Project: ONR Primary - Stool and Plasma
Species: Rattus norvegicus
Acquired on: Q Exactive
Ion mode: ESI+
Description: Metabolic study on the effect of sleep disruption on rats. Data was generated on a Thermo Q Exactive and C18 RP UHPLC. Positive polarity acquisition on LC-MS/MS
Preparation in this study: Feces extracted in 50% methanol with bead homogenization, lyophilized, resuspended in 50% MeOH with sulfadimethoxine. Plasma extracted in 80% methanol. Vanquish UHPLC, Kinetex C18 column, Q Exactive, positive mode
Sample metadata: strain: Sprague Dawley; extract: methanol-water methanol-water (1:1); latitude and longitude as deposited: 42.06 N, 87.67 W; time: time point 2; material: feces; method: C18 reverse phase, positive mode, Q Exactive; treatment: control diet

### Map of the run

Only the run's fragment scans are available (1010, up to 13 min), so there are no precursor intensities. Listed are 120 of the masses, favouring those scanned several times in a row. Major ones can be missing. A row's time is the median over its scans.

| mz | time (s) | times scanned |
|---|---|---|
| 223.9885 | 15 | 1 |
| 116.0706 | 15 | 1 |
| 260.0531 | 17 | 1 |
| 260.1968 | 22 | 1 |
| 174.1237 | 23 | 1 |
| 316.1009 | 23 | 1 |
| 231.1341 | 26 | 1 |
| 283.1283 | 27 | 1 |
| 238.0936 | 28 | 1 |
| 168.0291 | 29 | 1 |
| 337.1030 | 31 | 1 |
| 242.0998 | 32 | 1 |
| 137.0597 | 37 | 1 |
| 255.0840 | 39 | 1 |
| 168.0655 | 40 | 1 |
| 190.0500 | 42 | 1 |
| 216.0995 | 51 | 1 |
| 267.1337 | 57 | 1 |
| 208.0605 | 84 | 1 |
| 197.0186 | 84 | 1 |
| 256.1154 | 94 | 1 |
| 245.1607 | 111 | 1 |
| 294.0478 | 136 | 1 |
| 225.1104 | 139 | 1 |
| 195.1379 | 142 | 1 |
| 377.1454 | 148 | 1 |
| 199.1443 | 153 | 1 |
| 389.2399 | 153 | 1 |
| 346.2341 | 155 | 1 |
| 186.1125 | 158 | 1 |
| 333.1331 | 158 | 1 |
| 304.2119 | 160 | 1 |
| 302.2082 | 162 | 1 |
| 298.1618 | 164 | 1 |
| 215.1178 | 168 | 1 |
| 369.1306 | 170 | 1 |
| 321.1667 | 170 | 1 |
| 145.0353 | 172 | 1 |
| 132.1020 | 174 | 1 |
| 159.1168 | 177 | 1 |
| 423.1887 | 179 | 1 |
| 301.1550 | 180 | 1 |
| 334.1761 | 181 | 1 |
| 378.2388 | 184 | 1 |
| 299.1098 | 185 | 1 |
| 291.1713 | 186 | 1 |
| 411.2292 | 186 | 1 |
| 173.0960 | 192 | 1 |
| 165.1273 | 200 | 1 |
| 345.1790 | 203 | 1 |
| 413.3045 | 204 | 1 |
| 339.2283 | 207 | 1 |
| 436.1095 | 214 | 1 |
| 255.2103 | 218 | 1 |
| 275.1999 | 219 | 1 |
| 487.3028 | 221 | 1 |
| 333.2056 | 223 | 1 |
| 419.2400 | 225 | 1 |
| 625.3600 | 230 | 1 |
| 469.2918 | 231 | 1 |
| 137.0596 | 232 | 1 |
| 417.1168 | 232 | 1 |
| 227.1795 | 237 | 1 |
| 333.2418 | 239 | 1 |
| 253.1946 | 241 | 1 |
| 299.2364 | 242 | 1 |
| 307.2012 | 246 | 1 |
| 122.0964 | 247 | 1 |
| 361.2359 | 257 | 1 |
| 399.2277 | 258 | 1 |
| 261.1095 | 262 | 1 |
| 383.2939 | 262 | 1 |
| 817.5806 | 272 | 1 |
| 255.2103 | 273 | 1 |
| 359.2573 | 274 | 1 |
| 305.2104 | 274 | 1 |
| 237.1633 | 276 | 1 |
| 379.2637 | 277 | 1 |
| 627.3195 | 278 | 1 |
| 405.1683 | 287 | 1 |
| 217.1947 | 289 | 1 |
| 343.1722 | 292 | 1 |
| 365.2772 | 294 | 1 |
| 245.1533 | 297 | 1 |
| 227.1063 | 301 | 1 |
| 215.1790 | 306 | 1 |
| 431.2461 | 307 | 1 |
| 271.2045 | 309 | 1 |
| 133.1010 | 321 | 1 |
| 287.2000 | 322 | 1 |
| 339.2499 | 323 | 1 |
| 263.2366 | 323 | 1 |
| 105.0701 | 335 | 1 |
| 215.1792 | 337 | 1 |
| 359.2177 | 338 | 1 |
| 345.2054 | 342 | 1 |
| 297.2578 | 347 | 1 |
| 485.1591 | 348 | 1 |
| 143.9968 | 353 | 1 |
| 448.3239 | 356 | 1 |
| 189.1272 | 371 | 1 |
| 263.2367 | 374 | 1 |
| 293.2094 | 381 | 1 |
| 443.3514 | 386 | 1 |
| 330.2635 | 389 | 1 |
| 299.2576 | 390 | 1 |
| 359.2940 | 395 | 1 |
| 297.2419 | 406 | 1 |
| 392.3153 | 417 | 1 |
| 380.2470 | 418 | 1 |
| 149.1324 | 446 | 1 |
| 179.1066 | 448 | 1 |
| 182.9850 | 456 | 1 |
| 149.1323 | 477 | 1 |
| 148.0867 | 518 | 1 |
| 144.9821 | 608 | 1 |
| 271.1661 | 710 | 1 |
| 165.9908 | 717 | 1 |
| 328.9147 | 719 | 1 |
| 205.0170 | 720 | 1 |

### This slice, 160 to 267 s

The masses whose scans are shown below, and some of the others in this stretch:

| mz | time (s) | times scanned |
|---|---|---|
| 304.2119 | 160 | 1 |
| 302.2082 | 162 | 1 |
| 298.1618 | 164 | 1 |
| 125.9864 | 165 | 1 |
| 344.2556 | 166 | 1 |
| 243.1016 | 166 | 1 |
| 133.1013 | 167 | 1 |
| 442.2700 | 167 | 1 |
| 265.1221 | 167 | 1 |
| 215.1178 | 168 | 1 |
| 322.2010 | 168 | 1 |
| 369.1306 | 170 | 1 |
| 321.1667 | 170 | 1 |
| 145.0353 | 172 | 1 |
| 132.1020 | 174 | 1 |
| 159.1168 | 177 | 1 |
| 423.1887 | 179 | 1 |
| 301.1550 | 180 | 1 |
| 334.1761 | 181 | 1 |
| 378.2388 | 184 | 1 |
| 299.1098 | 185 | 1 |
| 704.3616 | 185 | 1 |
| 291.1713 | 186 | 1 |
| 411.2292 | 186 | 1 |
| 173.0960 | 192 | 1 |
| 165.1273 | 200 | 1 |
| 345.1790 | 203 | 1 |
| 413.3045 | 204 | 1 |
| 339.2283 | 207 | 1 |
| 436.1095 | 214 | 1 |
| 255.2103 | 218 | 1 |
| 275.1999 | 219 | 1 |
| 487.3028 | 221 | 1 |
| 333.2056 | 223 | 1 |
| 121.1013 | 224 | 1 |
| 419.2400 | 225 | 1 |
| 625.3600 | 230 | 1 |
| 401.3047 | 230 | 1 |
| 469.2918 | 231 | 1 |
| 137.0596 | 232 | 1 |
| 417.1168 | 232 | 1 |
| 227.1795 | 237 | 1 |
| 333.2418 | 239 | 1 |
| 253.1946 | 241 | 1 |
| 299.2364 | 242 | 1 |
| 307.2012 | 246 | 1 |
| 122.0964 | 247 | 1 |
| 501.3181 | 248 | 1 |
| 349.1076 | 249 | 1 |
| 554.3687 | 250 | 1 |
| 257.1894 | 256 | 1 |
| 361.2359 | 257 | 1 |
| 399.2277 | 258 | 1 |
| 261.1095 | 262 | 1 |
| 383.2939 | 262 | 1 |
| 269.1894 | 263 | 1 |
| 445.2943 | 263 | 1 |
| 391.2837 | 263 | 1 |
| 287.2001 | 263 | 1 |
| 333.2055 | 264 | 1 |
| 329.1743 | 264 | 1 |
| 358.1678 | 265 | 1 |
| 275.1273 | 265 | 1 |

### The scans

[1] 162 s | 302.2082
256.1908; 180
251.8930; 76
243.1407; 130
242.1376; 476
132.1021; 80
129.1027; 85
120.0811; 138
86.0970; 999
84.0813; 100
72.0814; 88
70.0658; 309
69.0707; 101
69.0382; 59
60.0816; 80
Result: Likely formula C14H27N3O4 ([M+H]+, ion C14H28N3O4+). This scan alone may not settle the call.
Annotated peaks:
- m/z 60.0816 C3H10N+
- m/z 69.0707 C5H9+
- m/z 70.0658 C4H8N+
- m/z 72.0814 C4H10N+
- m/z 84.0813 C5H10N+
- m/z 86.0970 C5H12N+
- m/z 120.0811 C8H10N+
- m/z 129.1027 C6H13N2O+ (loss of C8H15NO3)
- m/z 132.1021 C6H14NO2+ (loss of C8H14N2O2)

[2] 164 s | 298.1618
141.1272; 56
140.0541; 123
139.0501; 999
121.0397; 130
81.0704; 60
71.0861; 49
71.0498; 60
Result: The ion is C13H25NNaO5+. This ion alone may not settle the call. Some main peaks are unassigned, so the spectrum may be mixed.

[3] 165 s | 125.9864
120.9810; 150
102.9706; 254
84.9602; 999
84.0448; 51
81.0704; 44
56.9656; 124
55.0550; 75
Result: Reads as calcium adduct ion (CaC3H4NO2+).

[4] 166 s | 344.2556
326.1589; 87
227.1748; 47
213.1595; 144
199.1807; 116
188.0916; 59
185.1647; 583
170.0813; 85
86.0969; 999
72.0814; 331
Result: Likely formula C17H33N3O4 ([M+H]+, ion C17H34N3O4+).
Annotated peaks:
- m/z 72.0814 C4H10N+
- m/z 86.0969 C5H12N+
- m/z 170.0813 C8H12NO3+ (loss of C9H22N2O)
- m/z 185.1647 C10H21N2O+ (loss of C7H13NO3)
- m/z 188.0916 C8H14NO4+ (loss of C9H20N2)
- m/z 199.1807 C11H23N2O+ (loss of C6H11NO3)
- m/z 213.1595 C11H21N2O2+ (loss of C6H13NO2)
- m/z 227.1748 C12H23N2O2+ (loss of C5H11NO2)
Candidates for C17H33N3O4 [M+H]+, with the chance of each:
- Val-Ile-Ile, CCC(C)C(NC(=O)C(NC(=O)C(N)C(C)C)C(C)CC)C(=O)O 0.06
- Val-Ile-Leu, CCC(C)C(NC(=O)C(N)C(C)C)C(=O)NC(CC(C)C)C(=O)O 0.04
- Val-Leu-Ile, CCC(C)C(NC(=O)C(CC(C)C)NC(=O)C(N)C(C)C)C(=O)O 0.03
- other 0.87

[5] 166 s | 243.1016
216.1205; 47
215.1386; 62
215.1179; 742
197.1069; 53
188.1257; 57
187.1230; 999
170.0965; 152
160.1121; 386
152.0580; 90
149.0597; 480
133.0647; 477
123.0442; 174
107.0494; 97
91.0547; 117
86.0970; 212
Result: Small ions: 170.0965 C12H12N+, 123.0442 C7H7O2+, 107.0494 C7H7O+, 91.0547 C7H7+, 86.0970 C5H12N+.

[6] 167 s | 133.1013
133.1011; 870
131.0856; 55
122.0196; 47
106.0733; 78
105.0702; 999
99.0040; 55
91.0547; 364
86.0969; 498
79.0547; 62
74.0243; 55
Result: Losses from the precursor: C2H4 to 105.0702, C3H6 to 91.0547. Small ions: 131.0856 C10H11+, 105.0702 C8H9+, 91.0547 C7H7+, 79.0547 C6H7+.

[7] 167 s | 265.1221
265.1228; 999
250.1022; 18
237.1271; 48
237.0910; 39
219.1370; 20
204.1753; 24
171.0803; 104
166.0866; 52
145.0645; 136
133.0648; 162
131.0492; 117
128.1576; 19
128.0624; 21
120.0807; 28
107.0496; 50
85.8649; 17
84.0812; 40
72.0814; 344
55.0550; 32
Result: Losses from the precursor: CO to 237.1271, C2H4 to 237.0910. Small ions: 120.0807 C8H10N+, 107.0496 C7H7O+, 84.0812 C5H10N+, 72.0814 C4H10N+.

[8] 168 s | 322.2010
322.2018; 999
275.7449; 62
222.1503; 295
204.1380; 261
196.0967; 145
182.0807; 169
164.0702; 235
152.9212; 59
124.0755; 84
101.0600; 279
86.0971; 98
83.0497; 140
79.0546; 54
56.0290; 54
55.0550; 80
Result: The ion is C18H28NO4+.
Annotated peaks:
- m/z 55.0550 C4H7+
- m/z 79.0546 C6H7+
- m/z 83.0497 C5H7O+
- m/z 86.0971 C5H12N+
- m/z 101.0600 C5H9O2+
- m/z 124.0755 C7H10NO+ (loss of C11H18O3)
- m/z 164.0702 C9H10NO2+ (loss of C9H18O2)
- m/z 182.0807 C9H12NO3+ (loss of C9H16O)
- m/z 196.0967 C10H14NO3+ (loss of C8H14O)
- m/z 204.1380 C13H18NO+ (loss of C5H10O3)
- m/z 322.2018 C18H28NO4+ (precursor)

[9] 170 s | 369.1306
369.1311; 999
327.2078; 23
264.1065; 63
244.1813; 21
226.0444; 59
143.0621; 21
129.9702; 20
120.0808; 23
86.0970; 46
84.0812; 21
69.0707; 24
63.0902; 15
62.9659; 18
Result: Small ions: 120.0808 C8H10N+, 86.0970 C5H12N+, 84.0812 C5H10N+.

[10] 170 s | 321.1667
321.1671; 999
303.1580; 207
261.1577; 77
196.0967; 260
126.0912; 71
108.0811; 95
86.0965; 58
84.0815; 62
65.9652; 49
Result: Small ions: 126.0912 C7H12NO+, 108.0811 C7H10N+, 86.0965 C5H12N+.

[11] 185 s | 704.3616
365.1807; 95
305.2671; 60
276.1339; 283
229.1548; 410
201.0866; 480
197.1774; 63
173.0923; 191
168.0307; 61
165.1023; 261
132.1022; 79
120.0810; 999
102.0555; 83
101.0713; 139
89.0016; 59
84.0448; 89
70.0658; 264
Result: The ion is C33H50N7O10+. Class: Polypeptides.
Annotated peaks:
- m/z 70.0658 C4H8N+
- m/z 84.0448 C4H6NO+
- m/z 101.0713 C4H9N2O+
- m/z 102.0555 C4H8NO2+
- m/z 120.0810 C8H10N+
- m/z 132.1022 C6H14NO2+
- m/z 165.1023 C9H13N2O+
- m/z 173.0923 C7H13N2O3+
- m/z 201.0866 C8H13N2O4+
- m/z 229.1548 C11H21N2O3+
- m/z 276.1339 C14H18N3O3+
- m/z 305.2671 C13H33N6O2+
- m/z 365.1807 C16H29O9+

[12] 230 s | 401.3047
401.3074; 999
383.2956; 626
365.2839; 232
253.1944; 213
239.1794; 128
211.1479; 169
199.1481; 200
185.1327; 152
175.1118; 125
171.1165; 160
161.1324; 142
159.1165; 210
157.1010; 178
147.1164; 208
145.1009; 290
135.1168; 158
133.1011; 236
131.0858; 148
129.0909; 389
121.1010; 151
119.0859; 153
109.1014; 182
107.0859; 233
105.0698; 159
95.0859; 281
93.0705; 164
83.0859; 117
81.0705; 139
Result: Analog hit: Muricholic acid | CC(CCC(=O)O)C1CCC2C3C(O)C(O)C4CC(O)CCC4(C)C3CCC12C | [M+H-2H2O]+ | delta +28.0313 | +C2H4. That gives C26H41O3+. The scaffold is a hypothesis.
Annotated peaks:
- m/z 81.0705 C6H9+
- m/z 83.0859 C6H11+
- m/z 93.0705 C7H9+
- m/z 95.0859 C7H11+
- m/z 105.0698 C8H9+
- m/z 107.0859 C8H11+
- m/z 109.1014 C8H13+
- m/z 119.0859 C9H11+
- m/z 121.1010 C9H13+
- m/z 129.0909 C7H13O2+
- m/z 131.0858 C10H11+
- m/z 133.1011 C10H13+
- m/z 135.1168 C10H15+
- m/z 145.1009 C11H13+
- m/z 147.1164 C11H15+
- m/z 157.1010 C12H13+
- m/z 159.1165 C12H15+
- m/z 161.1324 C12H17+
- m/z 175.1118 C12H15O+
- m/z 185.1327 C14H17+
- m/z 199.1481 C15H19+
- m/z 365.2839 C26H37O+ (loss of 2 H2O)
- m/z 383.2956 C26H39O2+ (loss of H2O)
- m/z 401.3074 C26H41O3+ (precursor)

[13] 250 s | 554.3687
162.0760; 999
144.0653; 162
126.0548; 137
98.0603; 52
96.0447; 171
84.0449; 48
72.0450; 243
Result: The ion is C30H52NO8+. Class: Steroids and steroid derivatives.
Annotated peaks:
- m/z 72.0450 C3H6NO+
- m/z 84.0449 C4H6NO+
- m/z 96.0447 C5H6NO+
- m/z 98.0603 C5H8NO+
- m/z 126.0548 C6H8NO2+
- m/z 144.0653 C6H10NO3+
- m/z 162.0760 C6H12NO4+

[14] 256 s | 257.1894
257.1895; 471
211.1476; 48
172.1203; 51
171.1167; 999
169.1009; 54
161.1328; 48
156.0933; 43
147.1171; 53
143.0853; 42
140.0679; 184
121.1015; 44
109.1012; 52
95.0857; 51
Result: The ion is C18H25O+.
Annotated peaks:
- m/z 95.0857 C7H11+ (loss of C11H14O)
- m/z 109.1012 C8H13+ (loss of C10H12O)
- m/z 121.1015 C9H13+ (loss of C9H12O)
- m/z 143.0853 C11H11+ (loss of C7H14O)
- m/z 147.1171 C11H15+ (loss of C7H10O)
- m/z 161.1328 C12H17+ (loss of C6H8O)
- m/z 169.1009 C13H13+ (loss of C5H12O)
- m/z 171.1167 C13H15+ (loss of C5H10O)
- m/z 211.1476 C16H19+ (loss of C2H6O)
- m/z 257.1895 C18H25O+ (precursor)

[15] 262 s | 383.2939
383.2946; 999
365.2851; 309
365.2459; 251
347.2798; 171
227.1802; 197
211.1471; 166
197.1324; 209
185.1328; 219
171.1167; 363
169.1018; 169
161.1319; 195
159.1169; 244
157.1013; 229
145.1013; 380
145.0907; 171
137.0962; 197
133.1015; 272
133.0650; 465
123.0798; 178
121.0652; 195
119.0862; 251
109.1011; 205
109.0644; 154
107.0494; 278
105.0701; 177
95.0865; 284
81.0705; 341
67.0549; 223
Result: The ion is C26H39O2+.
Annotated peaks:
- m/z 67.0549 C5H7+
- m/z 81.0705 C6H9+
- m/z 95.0865 C7H11+
- m/z 105.0701 C8H9+
- m/z 107.0494 C7H7O+
- m/z 109.0644 C7H9O+
- m/z 109.1011 C8H13+
- m/z 119.0862 C9H11+
- m/z 121.0652 C8H9O+
- m/z 123.0798 C8H11O+
- m/z 133.0650 C9H9O+
- m/z 133.1015 C10H13+
- m/z 137.0962 C9H13O+
- m/z 145.1013 C11H13+
- m/z 157.1013 C12H13+
- m/z 159.1169 C12H15+
- m/z 161.1319 C12H17+
- m/z 169.1018 C13H13+
- m/z 171.1167 C13H15+
- m/z 185.1328 C14H17+ (loss of C12H22O2)
- m/z 197.1324 C15H17+ (loss of C11H22O2)
- m/z 227.1802 C17H23+ (loss of C9H16O2)
- m/z 365.2851 C26H37O+ (loss of H2O)
- m/z 383.2946 C26H39O2+ (precursor)

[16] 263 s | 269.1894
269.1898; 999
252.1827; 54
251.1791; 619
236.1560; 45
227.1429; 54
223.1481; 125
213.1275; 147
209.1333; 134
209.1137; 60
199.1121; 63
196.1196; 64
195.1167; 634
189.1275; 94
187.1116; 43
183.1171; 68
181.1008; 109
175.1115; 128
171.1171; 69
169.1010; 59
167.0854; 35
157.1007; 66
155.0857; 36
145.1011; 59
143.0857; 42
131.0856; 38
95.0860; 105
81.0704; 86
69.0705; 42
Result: The ion is C19H25O+.
Annotated peaks:
- m/z 69.0705 C5H9+
- m/z 81.0704 C6H9+ (loss of C13H16O)
- m/z 95.0860 C7H11+ (loss of C12H14O)
- m/z 131.0856 C10H11+ (loss of C9H14O)
- m/z 143.0857 C11H11+ (loss of C8H14O)
- m/z 145.1011 C11H13+ (loss of C8H12O)
- m/z 155.0857 C12H11+ (loss of C7H14O)
- m/z 157.1007 C12H13+ (loss of C7H12O)
- m/z 167.0854 C13H11+ (loss of C6H14O)
- m/z 169.1010 C13H13+ (loss of C6H12O)
- m/z 171.1171 C13H15+ (loss of C6H10O)
- m/z 175.1115 C12H15O+ (loss of C7H10)
- m/z 181.1008 C14H13+ (loss of C5H12O)
- m/z 183.1171 C14H15+ (loss of C5H10O)
- m/z 187.1116 C13H15O+ (loss of C6H10)
- m/z 189.1275 C13H17O+ (loss of C6H8)
- m/z 195.1167 C15H15+ (loss of C4H10O)
- m/z 199.1121 C14H15O+ (loss of C5H10)
- m/z 209.1333 C16H17+ (loss of C3H8O)
- m/z 213.1275 C15H17O+ (loss of C4H8)
- m/z 223.1481 C17H19+ (loss of C2H6O)
- m/z 227.1429 C16H19O+ (loss of C3H6)
- m/z 251.1791 C19H23+ (loss of H2O)
- m/z 269.1898 C19H25O+ (precursor)

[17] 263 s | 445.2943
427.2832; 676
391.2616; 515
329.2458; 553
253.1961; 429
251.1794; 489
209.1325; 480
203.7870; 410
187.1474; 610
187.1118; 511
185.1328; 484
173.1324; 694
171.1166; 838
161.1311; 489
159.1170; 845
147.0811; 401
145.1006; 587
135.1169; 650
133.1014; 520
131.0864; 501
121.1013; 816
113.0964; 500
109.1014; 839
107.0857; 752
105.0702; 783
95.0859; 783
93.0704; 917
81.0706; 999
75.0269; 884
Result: The ion is C27H41O5+.
Annotated peaks:
- m/z 81.0706 C6H9+
- m/z 93.0704 C7H9+
- m/z 95.0859 C7H11+
- m/z 105.0702 C8H9+
- m/z 107.0857 C8H11+
- m/z 109.1014 C8H13+
- m/z 113.0964 C7H13O+
- m/z 121.1013 C9H13+
- m/z 131.0864 C10H11+
- m/z 133.1014 C10H13+
- m/z 135.1169 C10H15+
- m/z 145.1006 C11H13+
- m/z 147.0811 C10H11O+
- m/z 159.1170 C12H15+
- m/z 171.1166 C13H15+
- m/z 173.1324 C13H17+
- m/z 185.1328 C14H17+
- m/z 187.1118 C13H15O+
- m/z 187.1474 C14H19+
- m/z 209.1325 C16H17+
- m/z 251.1794 C19H23+ (loss of C8H18O5)
- m/z 253.1961 C19H25+ (loss of C8H16O5)
- m/z 427.2832 C27H39O4+ (loss of H2O)
Candidates for C27H40O5 [M+H]+, with the chance of each:
- calcitriol 26,23-lactone, C=C1C(=CC=C2CCCC3(C)C2CCC3C(C)CC2CC(C)(O)C(=O)O2)CC(O)CC1O 0.24
- C=C1CCC(O)CC1=CC=C1CCCC2(C)C1CCC2C(C)CC1CC(C)(O)C(=O)OO1 0.05
- C=C1CC(O)C(O)CC1=CC=C1CCCC2(C)C1CCC2C(C)CC1CC(C)(O)C(=O)O1 0.05
- C=C1C(=CC=C2CCCC3(C)C2CCC3C(C)CC2CC(C)C(=O)O2)CC(O)C(O)C1O 0.03
- other 0.63

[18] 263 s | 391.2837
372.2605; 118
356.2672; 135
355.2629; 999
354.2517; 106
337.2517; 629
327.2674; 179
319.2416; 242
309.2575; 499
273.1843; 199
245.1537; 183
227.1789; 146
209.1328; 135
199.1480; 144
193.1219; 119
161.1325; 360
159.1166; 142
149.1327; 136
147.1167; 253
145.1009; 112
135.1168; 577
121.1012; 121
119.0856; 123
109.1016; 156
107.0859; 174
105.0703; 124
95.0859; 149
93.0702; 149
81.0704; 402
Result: The ion is C24H39O4+. Class: Steroids and steroid derivatives.
Annotated peaks:
- m/z 81.0704 C6H9+
- m/z 93.0702 C7H9+
- m/z 95.0859 C7H11+
- m/z 105.0703 C8H9+
- m/z 107.0859 C8H11+
- m/z 109.1016 C8H13+
- m/z 119.0856 C9H11+
- m/z 121.1012 C9H13+
- m/z 135.1168 C10H15+
- m/z 145.1009 C11H13+
- m/z 147.1167 C11H15+
- m/z 149.1327 C11H17+
- m/z 159.1166 C12H15+
- m/z 161.1325 C12H17+
- m/z 193.1219 C12H17O2+ (loss of C12H22O2)
- m/z 199.1480 C15H19+ (loss of C9H20O4)
- m/z 209.1328 C16H17+
- m/z 227.1789 C17H23+ (loss of C7H16O4)
- m/z 245.1537 C16H21O2+ (loss of C8H18O2)
- m/z 273.1843 C18H25O2+ (loss of C6H14O2)
- m/z 309.2575 C23H33+
- m/z 319.2416 C24H31+
- m/z 327.2674 C23H35O+ (loss of CH2O2 + H2O)
- m/z 337.2517 C24H33O+ (loss of 3 H2O)
- m/z 355.2629 C24H35O2+ (loss of 2 H2O)

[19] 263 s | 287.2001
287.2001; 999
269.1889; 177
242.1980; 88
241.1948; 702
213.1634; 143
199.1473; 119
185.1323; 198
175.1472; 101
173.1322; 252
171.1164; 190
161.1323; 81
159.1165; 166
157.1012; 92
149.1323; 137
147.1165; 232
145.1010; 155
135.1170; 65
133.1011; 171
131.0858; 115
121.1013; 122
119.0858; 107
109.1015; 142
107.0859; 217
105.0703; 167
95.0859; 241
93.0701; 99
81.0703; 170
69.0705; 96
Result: The ion is C19H27O2+.
Annotated peaks:
- m/z 69.0705 C5H9+
- m/z 81.0703 C6H9+
- m/z 93.0701 C7H9+ (loss of C12H18O2)
- m/z 95.0859 C7H11+ (loss of C12H16O2)
- m/z 105.0703 C8H9+ (loss of C11H18O2)
- m/z 107.0859 C8H11+ (loss of C11H16O2)
- m/z 109.1015 C8H13+ (loss of C11H14O2)
- m/z 119.0858 C9H11+ (loss of C10H16O2)
- m/z 121.1013 C9H13+ (loss of C10H14O2)
- m/z 131.0858 C10H11+ (loss of C9H16O2)
- m/z 133.1011 C10H13+ (loss of C9H14O2)
- m/z 135.1170 C10H15+ (loss of C9H12O2)
- m/z 145.1010 C11H13+ (loss of C8H14O2)
- m/z 147.1165 C11H15+ (loss of C8H12O2)
- m/z 149.1323 C11H17+ (loss of C8H10O2)
- m/z 157.1012 C12H13+ (loss of C7H14O2)
- m/z 159.1165 C12H15+ (loss of C7H12O2)
- m/z 161.1323 C12H17+ (loss of C7H10O2)
- m/z 171.1164 C13H15+ (loss of C6H12O2)
- m/z 173.1322 C13H17+ (loss of C6H10O2)
- m/z 185.1323 C14H17+ (loss of C5H10O2)
- m/z 213.1634 C16H21+ (loss of C3H6O2)
- m/z 241.1948 C18H25+ (loss of CH2O2)
- m/z 287.2001 C19H27O2+ (precursor)

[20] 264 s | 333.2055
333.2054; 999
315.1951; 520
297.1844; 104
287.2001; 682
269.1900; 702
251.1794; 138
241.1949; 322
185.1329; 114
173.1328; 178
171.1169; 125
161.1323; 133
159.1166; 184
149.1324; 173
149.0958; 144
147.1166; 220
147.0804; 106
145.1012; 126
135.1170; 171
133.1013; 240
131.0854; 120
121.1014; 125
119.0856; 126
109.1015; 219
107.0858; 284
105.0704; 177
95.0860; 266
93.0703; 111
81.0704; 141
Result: Likely formula C20H28O4 ([M+H]+, ion C20H29O4+).
Annotated peaks:
- m/z 81.0704 C6H9+
- m/z 93.0703 C7H9+
- m/z 95.0860 C7H11+
- m/z 105.0704 C8H9+
- m/z 107.0858 C8H11+
- m/z 109.1015 C8H13+
- m/z 119.0856 C9H11+
- m/z 121.1014 C9H13+
- m/z 131.0854 C10H11+
- m/z 133.1013 C10H13+
- m/z 135.1170 C10H15+ (loss of C10H14O4)
- m/z 145.1012 C11H13+ (loss of C9H16O4)
- m/z 147.0804 C10H11O+ (loss of C10H18O3)
- m/z 147.1166 C11H15+ (loss of C9H14O4)
- m/z 149.0958 C10H13O+ (loss of C10H16O3)
- m/z 149.1324 C11H17+ (loss of C9H12O4)
- m/z 159.1166 C12H15+ (loss of C8H14O4)
- m/z 161.1323 C12H17+ (loss of C8H12O4)
- m/z 171.1169 C13H15+ (loss of C7H14O4)
- m/z 173.1328 C13H17+ (loss of C7H12O4)
- m/z 185.1329 C14H17+ (loss of C6H12O4)
- m/z 241.1949 C18H25+ (loss of C2H4O4)
- m/z 251.1794 C19H23+
- m/z 269.1900 C19H25O+ (loss of CH2O2 + H2O)
- m/z 287.2001 C19H27O2+ (loss of CH2O2)
- m/z 297.1844 C20H25O2+ (loss of 2 H2O)
- m/z 315.1951 C20H27O3+ (loss of H2O)
- m/z 333.2054 C20H29O4+ (precursor)

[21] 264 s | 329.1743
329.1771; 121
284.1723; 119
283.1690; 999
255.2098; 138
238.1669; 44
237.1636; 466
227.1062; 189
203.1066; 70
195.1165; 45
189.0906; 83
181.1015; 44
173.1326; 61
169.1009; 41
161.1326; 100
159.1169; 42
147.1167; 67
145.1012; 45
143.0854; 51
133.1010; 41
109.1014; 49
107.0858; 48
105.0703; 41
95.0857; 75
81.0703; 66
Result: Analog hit: Gibberellin A12 | C=C1CC23CC1CCC2C1(C)CCCC(C)(C(=O)O)C1C3C(=O)O | [M+H]+ | delta -4.0313 | -H4. So [M+H]+ of C20H24O4. Treat the relationship as a lead only.
Annotated peaks:
- m/z 81.0703 C6H9+
- m/z 95.0857 C7H11+
- m/z 105.0703 C8H9+
- m/z 107.0858 C8H11+
- m/z 109.1014 C8H13+
- m/z 133.1010 C10H13+ (loss of C10H12O4)
- m/z 143.0854 C11H11+ (loss of C9H14O4)
- m/z 145.1012 C11H13+ (loss of C9H12O4)
- m/z 147.1167 C11H15+ (loss of C9H10O4)
- m/z 159.1169 C12H15+ (loss of C8H10O4)
- m/z 161.1326 C12H17+ (loss of C8H8O4)
- m/z 169.1009 C13H13+ (loss of C7H12O4)
- m/z 173.1326 C13H17+ (loss of C7H8O4)
- m/z 181.1015 C14H13+ (loss of C6H12O4)
- m/z 189.0906 C12H13O2+ (loss of C8H12O2)
- m/z 195.1165 C15H15+ (loss of C5H10O4)
- m/z 227.1062 C15H15O2+ (loss of C5H10O2)
- m/z 237.1636 C18H21+ (loss of C2H4O4)
- m/z 283.1690 C19H23O2+ (loss of CH2O2)
- m/z 329.1771 C20H25O4+ (precursor)

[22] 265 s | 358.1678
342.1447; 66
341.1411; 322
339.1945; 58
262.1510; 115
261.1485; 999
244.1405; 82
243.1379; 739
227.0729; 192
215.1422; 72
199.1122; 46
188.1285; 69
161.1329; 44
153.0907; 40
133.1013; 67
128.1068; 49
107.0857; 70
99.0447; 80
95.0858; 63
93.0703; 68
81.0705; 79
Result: Likely formula C17H24O5S ([M+NH4]+, ion C17H28NO5S+).
Annotated peaks:
- m/z 81.0705 C6H9+
- m/z 93.0703 C7H9+
- m/z 95.0858 C7H11+
- m/z 99.0447 C5H7O2+
- m/z 107.0857 C8H11+
- m/z 133.1013 C10H13+
- m/z 153.0907 C9H13O2+
- m/z 161.1329 C12H17+ (loss of C5H11NO5S)
- m/z 188.1285 C9H18NO3+ (loss of C8H10O2S)
- m/z 199.1122 C14H15O+
- m/z 227.0729 C11H15O3S+ (loss of C6H13NO2)
- m/z 243.1379 C16H19O2+
- m/z 261.1485 C16H21O3+
- m/z 341.1411 C17H25O5S+ (loss of NH3)

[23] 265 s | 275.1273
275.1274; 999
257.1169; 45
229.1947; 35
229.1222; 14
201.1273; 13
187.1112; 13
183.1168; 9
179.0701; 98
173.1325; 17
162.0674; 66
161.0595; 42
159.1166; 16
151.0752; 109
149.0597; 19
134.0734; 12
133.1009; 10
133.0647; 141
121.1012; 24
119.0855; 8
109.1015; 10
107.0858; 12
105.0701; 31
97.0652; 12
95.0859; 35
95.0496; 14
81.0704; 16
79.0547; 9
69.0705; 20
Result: The ion is C16H19O4+.
Annotated peaks:
- m/z 69.0705 C5H9+
- m/z 79.0547 C6H7+ (loss of C10H12O4)
- m/z 81.0704 C6H9+ (loss of C10H10O4)
- m/z 95.0496 C6H7O+ (loss of C10H12O3)
- m/z 95.0859 C7H11+ (loss of C9H8O4)
- m/z 97.0652 C6H9O+ (loss of C10H10O3)
- m/z 105.0701 C8H9+ (loss of C8H10O4)
- m/z 107.0858 C8H11+ (loss of C8H8O4)
- m/z 109.1015 C8H13+ (loss of C8H6O4)
- m/z 119.0855 C9H11+ (loss of C7H8O4)
- m/z 121.1012 C9H13+ (loss of C7H6O4)
- m/z 133.0647 C9H9O+ (loss of C7H10O3)
- m/z 133.1009 C10H13+ (loss of C6H6O4)
- m/z 149.0597 C9H9O2+ (loss of C7H10O2)
- m/z 151.0752 C9H11O2+ (loss of C7H8O2)
- m/z 159.1166 C12H15+ (loss of C4H4O4)
- m/z 161.0595 C10H9O2+ (loss of C6H10O2)
- m/z 162.0674 C10H10O2+•
- m/z 173.1325 C13H17+ (loss of C3H2O4)
- m/z 179.0701 C10H11O3+ (loss of C6H8O)
- m/z 183.1168 C14H15+ (loss of C2H4O4)
- m/z 187.1112 C13H15O+ (loss of C3H4O3)
- m/z 201.1273 C14H17O+ (loss of C2H2O3)
- m/z 229.1222 C15H17O2+ (loss of CH2O2)
- m/z 257.1169 C16H17O3+ (loss of H2O)
- m/z 275.1274 C16H19O4+ (precursor)

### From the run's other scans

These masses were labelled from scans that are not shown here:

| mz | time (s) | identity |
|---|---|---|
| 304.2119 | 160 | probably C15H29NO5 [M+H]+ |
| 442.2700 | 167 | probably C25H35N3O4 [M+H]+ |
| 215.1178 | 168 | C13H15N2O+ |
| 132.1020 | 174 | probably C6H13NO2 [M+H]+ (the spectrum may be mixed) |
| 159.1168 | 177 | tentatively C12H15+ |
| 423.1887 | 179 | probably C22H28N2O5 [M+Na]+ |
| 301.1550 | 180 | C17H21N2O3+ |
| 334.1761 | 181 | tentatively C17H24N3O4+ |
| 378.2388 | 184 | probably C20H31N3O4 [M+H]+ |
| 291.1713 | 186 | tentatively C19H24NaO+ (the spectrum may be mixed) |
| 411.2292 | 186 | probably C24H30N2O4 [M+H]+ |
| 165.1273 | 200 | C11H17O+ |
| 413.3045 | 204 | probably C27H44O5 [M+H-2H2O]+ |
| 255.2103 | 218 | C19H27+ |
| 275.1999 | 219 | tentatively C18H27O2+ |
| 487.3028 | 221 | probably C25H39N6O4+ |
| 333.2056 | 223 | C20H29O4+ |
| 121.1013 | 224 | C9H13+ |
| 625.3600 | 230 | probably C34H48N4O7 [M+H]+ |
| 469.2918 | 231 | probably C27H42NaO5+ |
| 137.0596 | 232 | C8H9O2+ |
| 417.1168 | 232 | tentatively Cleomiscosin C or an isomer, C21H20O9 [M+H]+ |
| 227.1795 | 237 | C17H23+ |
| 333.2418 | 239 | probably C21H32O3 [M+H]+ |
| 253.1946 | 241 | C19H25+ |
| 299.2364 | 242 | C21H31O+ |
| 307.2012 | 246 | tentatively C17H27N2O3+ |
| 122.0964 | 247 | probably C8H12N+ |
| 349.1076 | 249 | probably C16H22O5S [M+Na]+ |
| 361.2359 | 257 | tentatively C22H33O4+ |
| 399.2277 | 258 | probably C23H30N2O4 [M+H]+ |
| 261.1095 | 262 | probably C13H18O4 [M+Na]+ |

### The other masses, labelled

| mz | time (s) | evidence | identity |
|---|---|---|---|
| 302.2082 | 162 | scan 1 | probably C14H27N3O4 [M+H]+ |
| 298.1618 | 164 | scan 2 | probably C13H25NNaO5+ (the spectrum may be mixed) |
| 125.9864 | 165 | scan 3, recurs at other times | probably a calcium adduct ion (perhaps background, or a peak's tail) |
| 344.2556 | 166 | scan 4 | probably C17H33N3O4 [M+H]+ |
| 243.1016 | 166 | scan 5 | unknown |
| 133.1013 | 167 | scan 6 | unknown |
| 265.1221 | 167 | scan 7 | unknown |
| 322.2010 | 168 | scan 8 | C18H28NO4+ |
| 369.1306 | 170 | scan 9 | unknown |
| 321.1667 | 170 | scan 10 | unknown |
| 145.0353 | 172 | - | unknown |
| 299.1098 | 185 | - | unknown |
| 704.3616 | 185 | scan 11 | C33H50N7O10+ |
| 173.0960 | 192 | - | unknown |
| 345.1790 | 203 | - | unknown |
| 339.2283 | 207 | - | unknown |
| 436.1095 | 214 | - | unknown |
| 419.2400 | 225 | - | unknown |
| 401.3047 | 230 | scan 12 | C26H41O3+ |
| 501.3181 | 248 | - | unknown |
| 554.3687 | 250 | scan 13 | C30H52NO8+ |
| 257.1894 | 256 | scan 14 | C18H25O+ |
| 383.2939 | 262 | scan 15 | C26H39O2+ |
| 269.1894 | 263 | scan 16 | C19H25O+ |
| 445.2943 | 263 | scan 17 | C27H41O5+ |
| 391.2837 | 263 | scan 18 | C24H39O4+ |
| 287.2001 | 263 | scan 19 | C19H27O2+ |
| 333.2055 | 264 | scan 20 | probably C20H28O4 [M+H]+ |
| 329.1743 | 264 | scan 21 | probably C20H24O4 [M+H]+ |
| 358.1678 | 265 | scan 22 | probably C17H24O5S [M+NH4]+ |
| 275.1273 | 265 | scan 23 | C16H19O4+ |